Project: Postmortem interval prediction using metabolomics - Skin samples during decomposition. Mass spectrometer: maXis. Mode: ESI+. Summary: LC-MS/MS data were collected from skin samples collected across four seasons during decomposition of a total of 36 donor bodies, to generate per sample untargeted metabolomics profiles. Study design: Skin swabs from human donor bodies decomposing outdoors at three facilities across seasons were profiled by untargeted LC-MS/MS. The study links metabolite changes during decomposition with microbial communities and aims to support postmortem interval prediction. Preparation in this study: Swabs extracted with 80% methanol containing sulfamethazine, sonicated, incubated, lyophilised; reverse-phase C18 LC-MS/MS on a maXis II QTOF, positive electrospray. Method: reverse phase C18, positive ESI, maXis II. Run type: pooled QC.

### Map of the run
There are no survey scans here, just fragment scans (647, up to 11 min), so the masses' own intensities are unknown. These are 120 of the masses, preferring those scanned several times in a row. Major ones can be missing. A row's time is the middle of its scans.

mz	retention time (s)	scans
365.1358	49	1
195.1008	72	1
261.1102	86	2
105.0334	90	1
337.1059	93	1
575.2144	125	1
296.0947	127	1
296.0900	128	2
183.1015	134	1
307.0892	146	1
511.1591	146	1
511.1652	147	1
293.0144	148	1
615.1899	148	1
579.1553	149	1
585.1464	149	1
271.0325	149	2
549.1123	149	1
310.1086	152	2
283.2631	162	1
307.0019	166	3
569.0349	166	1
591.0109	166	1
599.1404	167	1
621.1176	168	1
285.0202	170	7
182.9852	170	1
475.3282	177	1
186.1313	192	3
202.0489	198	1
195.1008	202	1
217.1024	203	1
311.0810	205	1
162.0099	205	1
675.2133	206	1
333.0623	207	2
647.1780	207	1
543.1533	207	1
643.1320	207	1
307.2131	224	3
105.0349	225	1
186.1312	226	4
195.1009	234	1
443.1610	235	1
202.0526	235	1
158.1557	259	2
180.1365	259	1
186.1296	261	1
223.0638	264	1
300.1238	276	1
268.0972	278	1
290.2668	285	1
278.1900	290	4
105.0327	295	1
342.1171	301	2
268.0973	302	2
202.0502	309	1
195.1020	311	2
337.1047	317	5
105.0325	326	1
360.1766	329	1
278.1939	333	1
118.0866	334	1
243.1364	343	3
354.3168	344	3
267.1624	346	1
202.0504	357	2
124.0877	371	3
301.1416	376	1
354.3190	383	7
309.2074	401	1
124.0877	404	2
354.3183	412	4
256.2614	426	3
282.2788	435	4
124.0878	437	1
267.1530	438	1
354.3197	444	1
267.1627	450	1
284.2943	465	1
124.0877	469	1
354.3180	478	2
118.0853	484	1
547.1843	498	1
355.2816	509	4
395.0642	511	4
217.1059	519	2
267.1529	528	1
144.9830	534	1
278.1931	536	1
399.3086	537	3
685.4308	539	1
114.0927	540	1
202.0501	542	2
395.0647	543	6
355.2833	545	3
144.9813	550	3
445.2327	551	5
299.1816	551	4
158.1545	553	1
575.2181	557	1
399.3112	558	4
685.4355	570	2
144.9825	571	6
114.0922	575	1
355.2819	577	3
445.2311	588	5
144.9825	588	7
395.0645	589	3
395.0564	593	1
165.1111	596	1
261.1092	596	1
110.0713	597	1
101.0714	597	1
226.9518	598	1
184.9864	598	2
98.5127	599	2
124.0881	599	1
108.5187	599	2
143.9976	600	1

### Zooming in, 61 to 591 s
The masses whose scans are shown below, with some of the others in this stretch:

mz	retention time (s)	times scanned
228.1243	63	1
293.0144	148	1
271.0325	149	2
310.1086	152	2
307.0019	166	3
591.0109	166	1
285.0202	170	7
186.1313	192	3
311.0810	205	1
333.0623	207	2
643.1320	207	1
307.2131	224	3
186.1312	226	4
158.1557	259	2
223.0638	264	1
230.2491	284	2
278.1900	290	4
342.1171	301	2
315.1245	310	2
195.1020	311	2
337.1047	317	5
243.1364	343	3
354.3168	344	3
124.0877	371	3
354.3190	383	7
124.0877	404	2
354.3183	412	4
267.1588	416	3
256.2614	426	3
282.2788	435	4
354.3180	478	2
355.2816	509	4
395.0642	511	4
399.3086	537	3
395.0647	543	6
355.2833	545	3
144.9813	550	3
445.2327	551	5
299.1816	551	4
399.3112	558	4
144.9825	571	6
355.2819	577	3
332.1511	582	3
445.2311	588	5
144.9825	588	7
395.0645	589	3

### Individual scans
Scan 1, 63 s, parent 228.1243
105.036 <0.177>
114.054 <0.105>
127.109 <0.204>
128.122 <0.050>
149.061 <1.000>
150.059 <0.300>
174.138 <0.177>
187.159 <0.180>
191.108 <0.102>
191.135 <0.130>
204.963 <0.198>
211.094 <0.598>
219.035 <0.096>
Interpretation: Tentative composition C11H18NO4+. This scan alone may not settle the call. Much of the strong signal is not assigned to this ion.

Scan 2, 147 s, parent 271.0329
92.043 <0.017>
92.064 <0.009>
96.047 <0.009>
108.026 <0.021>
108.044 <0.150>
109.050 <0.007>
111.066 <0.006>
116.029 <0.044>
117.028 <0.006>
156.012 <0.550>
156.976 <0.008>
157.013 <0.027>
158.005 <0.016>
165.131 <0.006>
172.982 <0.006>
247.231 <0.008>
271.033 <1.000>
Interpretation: Level 2: sulfamethizole | C9H10N4O2S2 | [M+H]+ | c1cc(S(=O)(=O)Nc2nnc(C)s2)ccc1N. (Benzenoids / Benzene and substituted derivatives).
Peak formulas, by exact mass: 108.044 C6H6NO+; 156.012 C6H6NO2S+; 271.033 C9H11N4O2S2+ (precursor)

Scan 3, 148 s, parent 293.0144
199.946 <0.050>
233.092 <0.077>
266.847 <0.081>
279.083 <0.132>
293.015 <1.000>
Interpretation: Appears at about the same time as scan 2, and the two masses fit one molecule, C9H10N4O2S2, as [M+H]+ there and [M+Na]+ here. That would make the ion C9H10N4NaO2S2+.

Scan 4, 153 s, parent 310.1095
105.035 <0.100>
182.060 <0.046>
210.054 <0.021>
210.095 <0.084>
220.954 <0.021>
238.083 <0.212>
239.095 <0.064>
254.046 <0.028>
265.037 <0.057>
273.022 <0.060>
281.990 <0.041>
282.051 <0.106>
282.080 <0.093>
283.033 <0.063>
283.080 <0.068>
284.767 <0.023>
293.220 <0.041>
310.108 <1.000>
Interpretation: Precursor loses C2H4 to 282.080, C4H8 to 254.046.

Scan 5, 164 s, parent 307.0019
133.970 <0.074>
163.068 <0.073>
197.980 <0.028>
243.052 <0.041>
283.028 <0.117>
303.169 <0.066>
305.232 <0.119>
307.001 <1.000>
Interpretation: The ion is C10H9ClN4NaO2S+. Another ion of the same compound would help confirm this.

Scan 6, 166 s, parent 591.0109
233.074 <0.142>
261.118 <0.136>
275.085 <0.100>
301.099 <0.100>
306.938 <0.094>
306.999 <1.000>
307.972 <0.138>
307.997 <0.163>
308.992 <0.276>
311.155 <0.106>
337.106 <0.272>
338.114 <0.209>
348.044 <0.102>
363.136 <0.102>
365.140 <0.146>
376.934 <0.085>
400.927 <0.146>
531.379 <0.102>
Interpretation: Tentative composition C20H18Cl2N8NaO4S2+. This scan alone may not settle the call.

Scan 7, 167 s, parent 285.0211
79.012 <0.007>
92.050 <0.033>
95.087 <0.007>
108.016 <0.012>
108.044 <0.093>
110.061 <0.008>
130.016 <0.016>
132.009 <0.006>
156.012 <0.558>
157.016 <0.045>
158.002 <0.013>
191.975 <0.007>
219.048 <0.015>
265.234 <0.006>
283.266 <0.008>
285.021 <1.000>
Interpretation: C10H9ClN4O2S, seen as [M+H]+. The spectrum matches Sulfachloropyridazine, Nc1ccc(S(=O)(=O)Nc2ccc(Cl)nn2)cc1 (MSI level 2). The spectrum does not separate it from Sulfaclozine (Nc1ccc(S(=O)(=O)Nc2cncc(Cl)n2)cc1). Class: Benzene and substituted derivatives.
Peak formulas, by exact mass: 92.050 C6H6N+; 108.044 C6H6NO+; 110.061 C6H8NO+; 130.016 C4H5ClN3+; 156.012 C6H6NO2S+; 285.021 C10H10ClN4O2S+ (precursor)

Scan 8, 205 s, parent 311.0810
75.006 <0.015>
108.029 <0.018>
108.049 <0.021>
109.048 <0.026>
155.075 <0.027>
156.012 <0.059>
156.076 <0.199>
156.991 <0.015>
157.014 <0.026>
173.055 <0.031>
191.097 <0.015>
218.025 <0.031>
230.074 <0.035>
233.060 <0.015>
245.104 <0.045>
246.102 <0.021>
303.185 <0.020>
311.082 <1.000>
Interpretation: [M+H]+ of C12H14N4O4S; probably Sulfadimethoxine, COc1cc(NS(=O)(=O)c2ccc(N)cc2)nc(OC)n1 or a near isomer. Likely class: Benzene and substituted derivatives. This scan alone may not settle the call.
Structure candidates for C12H14N4O4S [M+H]+, most likely first: Sulfadimethoxine, COc1cc(NS(=O)(=O)c2ccc(N)cc2)nc(OC)n1 (0.24); Sulfadoxine, COc1ncnc(NS(=O)(=O)c2ccc(N)cc2)c1OC (0.09); sulphamoprine, COc1cc(OC)nc(NS(=O)(=O)c2ccc(N)cc2)n1 (0.04); something else (0.63)
Peak formulas, by exact mass: 108.029 C2H6NO4+; 108.049 C3H10NOS+; 156.012 C6H6NO2S+; 156.076 C6H10N3O2+; 173.055 C6H9N2O4+; 233.060 C8H13N2O4S+ (C4H2N2 lost); 245.104 C12H13N4O2+ (H2O2S lost); 311.082 C12H15N4O4S+ (precursor)

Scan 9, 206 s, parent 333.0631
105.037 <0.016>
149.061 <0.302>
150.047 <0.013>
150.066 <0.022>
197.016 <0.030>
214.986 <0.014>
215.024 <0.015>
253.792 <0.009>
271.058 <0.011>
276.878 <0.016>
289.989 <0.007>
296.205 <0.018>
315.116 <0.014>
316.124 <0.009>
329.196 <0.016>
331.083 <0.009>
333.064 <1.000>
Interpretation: Comes out with scan 8, and together they fit one molecule, C12H14N4O4S, as [M+H]+ there and [M+Na]+ here. [M+Na]+ of C12H14N4O4S; probably Sulfadimethoxine, COc1cc(NS(=O)(=O)c2ccc(N)cc2)nc(OC)n1 or a near isomer. Likely class: Benzene and substituted derivatives. Another ion of the same compound would help confirm this.
Peak formulas, by exact mass: 105.037 C4H9OS+; 149.061 C9H9O2+; 333.064 C12H14N4NaO4S+ (precursor)

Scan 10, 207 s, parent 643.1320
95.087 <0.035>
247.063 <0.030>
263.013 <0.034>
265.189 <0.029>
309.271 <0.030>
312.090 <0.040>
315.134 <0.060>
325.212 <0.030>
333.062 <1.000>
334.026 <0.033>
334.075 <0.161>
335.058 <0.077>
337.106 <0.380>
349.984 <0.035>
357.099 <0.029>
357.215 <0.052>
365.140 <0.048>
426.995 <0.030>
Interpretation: Elutes with scan 8, and together they fit one molecule, C12H14N4O4S, as [M+H]+ there and [2M+Na]+ here. That would make the ion C24H28N8NaO8S2+.

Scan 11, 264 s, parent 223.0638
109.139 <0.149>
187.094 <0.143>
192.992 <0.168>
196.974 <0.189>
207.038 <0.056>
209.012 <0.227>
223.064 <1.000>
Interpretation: Reads as siloxane background ion. This scan alone may not settle the call.

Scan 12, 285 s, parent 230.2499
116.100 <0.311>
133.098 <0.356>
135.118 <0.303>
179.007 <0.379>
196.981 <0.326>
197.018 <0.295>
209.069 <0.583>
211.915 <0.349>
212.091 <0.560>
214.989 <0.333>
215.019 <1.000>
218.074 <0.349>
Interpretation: Tentative composition C14H32NO+. This scan alone may not settle the call.

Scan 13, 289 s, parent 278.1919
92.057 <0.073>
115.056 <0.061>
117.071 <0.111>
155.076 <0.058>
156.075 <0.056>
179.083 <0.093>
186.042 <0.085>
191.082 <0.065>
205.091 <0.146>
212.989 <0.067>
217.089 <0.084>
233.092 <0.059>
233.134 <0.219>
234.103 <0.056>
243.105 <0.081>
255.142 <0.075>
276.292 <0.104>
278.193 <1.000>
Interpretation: Tentative composition C20H24N+. This scan alone may not settle the call.

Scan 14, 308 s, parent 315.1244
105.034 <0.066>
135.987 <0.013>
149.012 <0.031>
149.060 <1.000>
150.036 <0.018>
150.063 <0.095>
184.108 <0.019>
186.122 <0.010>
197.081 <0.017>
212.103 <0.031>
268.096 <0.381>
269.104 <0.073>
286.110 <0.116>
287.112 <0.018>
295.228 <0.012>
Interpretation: [M+H]+ of C18H18O5; best candidate, uncertain: Diethylene glycol dibenzoate, O=C(OCCOCCOC(=O)c1ccccc1)c1ccccc1.
Structure candidates for C18H18O5 [M+H]+, most likely first: Diethylene glycol dibenzoate, O=C(OCCOCCOC(=O)c1ccccc1)c1ccccc1 (0.64); something else (0.36)
Peak formulas, by exact mass: 105.034 C7H5O+; 149.060 C9H9O2+

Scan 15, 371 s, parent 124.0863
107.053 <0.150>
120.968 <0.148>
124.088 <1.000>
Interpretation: The ion is C6H10N3+. This scan alone may not settle the call.

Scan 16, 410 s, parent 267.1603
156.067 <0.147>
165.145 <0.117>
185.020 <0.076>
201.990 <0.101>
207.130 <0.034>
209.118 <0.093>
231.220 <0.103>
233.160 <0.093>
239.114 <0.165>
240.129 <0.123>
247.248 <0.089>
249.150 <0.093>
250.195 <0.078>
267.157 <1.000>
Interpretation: Tentative composition C15H23O4+. This scan alone may not settle the call.

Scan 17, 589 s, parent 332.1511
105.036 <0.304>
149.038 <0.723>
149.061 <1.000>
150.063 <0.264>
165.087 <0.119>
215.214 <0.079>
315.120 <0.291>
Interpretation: Likely Diethylene glycol dibenzoate, O=C(OCCOCCOC(=O)c1ccccc1)c1ccccc1 (C18H18O5, [M+NH4]+).
Structure candidates for C18H18O5 [M+NH4]+, most likely first: Diethylene glycol dibenzoate, O=C(OCCOCCOC(=O)c1ccccc1)c1ccccc1 (0.81); something else (0.19)
Peak formulas, by exact mass: 149.061 C9H9O2+; 315.120 C18H19O5+ (NH3 lost)

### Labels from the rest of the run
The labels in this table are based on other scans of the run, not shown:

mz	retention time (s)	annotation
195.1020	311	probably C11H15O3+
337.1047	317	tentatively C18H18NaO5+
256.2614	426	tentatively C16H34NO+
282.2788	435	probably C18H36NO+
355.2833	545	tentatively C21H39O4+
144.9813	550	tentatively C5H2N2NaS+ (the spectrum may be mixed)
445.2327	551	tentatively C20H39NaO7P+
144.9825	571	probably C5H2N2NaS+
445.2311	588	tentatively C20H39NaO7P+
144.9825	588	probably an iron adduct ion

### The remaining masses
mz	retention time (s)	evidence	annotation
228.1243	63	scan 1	tentatively C11H18NO4+ (the spectrum may be mixed)
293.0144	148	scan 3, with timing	probably [M+Na]+ of the molecule that gives 271.0325 (putatively sulfamethizole), often an added standard
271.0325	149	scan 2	putatively sulfamethizole, C9H10N4O2S2 [M+H]+, often an added standard
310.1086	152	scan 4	no label
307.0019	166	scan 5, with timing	probably [M+Na]+ of the molecule that gives 285.0202 (putatively Sulfachloropyridazine or an isomer), often an added standard
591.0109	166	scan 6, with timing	probably [2M+Na]+ of the molecule that gives 285.0202 (putatively Sulfachloropyridazine or an isomer), often an added standard
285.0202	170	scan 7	putatively Sulfachloropyridazine or an isomer, C10H9ClN4O2S [M+H]+, often an added standard
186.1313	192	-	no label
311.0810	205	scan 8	likely Sulfadimethoxine or an isomer, C12H14N4O4S [M+H]+, often an added standard
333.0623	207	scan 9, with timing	probably [M+Na]+ of the molecule that gives 311.0810 (likely Sulfadimethoxine or an isomer), often an added standard
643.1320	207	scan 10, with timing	probably [2M+Na]+ of the molecule that gives 311.0810 (likely Sulfadimethoxine or an isomer), often an added standard
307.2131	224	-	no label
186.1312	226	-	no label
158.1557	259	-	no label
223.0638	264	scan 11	probably a siloxane background ion
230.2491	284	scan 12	tentatively C14H32NO+
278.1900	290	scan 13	tentatively C20H24N+
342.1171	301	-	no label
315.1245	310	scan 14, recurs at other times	tentatively Diethylene glycol dibenzoate, C18H18O5 [M+H]+, usually a lab contaminant (perhaps background, or a peak's tail)
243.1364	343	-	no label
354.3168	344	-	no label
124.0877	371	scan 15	probably C6H10N3+
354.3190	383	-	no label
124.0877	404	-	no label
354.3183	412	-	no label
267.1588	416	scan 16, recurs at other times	tentatively C15H23O4+ (perhaps background, or a peak's tail)
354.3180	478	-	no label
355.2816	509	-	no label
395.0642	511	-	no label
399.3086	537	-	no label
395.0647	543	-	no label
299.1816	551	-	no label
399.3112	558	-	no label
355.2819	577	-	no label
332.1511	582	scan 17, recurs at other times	likely Diethylene glycol dibenzoate, C18H18O5 [M+NH4]+, usually a lab contaminant (perhaps background, or a peak's tail)
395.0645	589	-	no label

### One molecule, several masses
- At 149 s, 2 masses probably come from one molecule, putatively sulfamethizole (C9H10N4O2S2), often an added standard: 271.0325 [M+H]+ and 293.0144 [M+Na]+.
- At 170 s, 3 masses probably come from one molecule, putatively Sulfachloropyridazine or an isomer (C10H9ClN4O2S), often an added standard: 285.0202 [M+H]+, 307.0019 [M+Na]+ and 591.0109 [2M+Na]+.
- At 205 s, 3 masses probably come from one molecule, likely Sulfadimethoxine or an isomer (C12H14N4O4S), often an added standard: 311.0810 [M+H]+, 333.0623 [M+Na]+ and 643.1320 [2M+Na]+.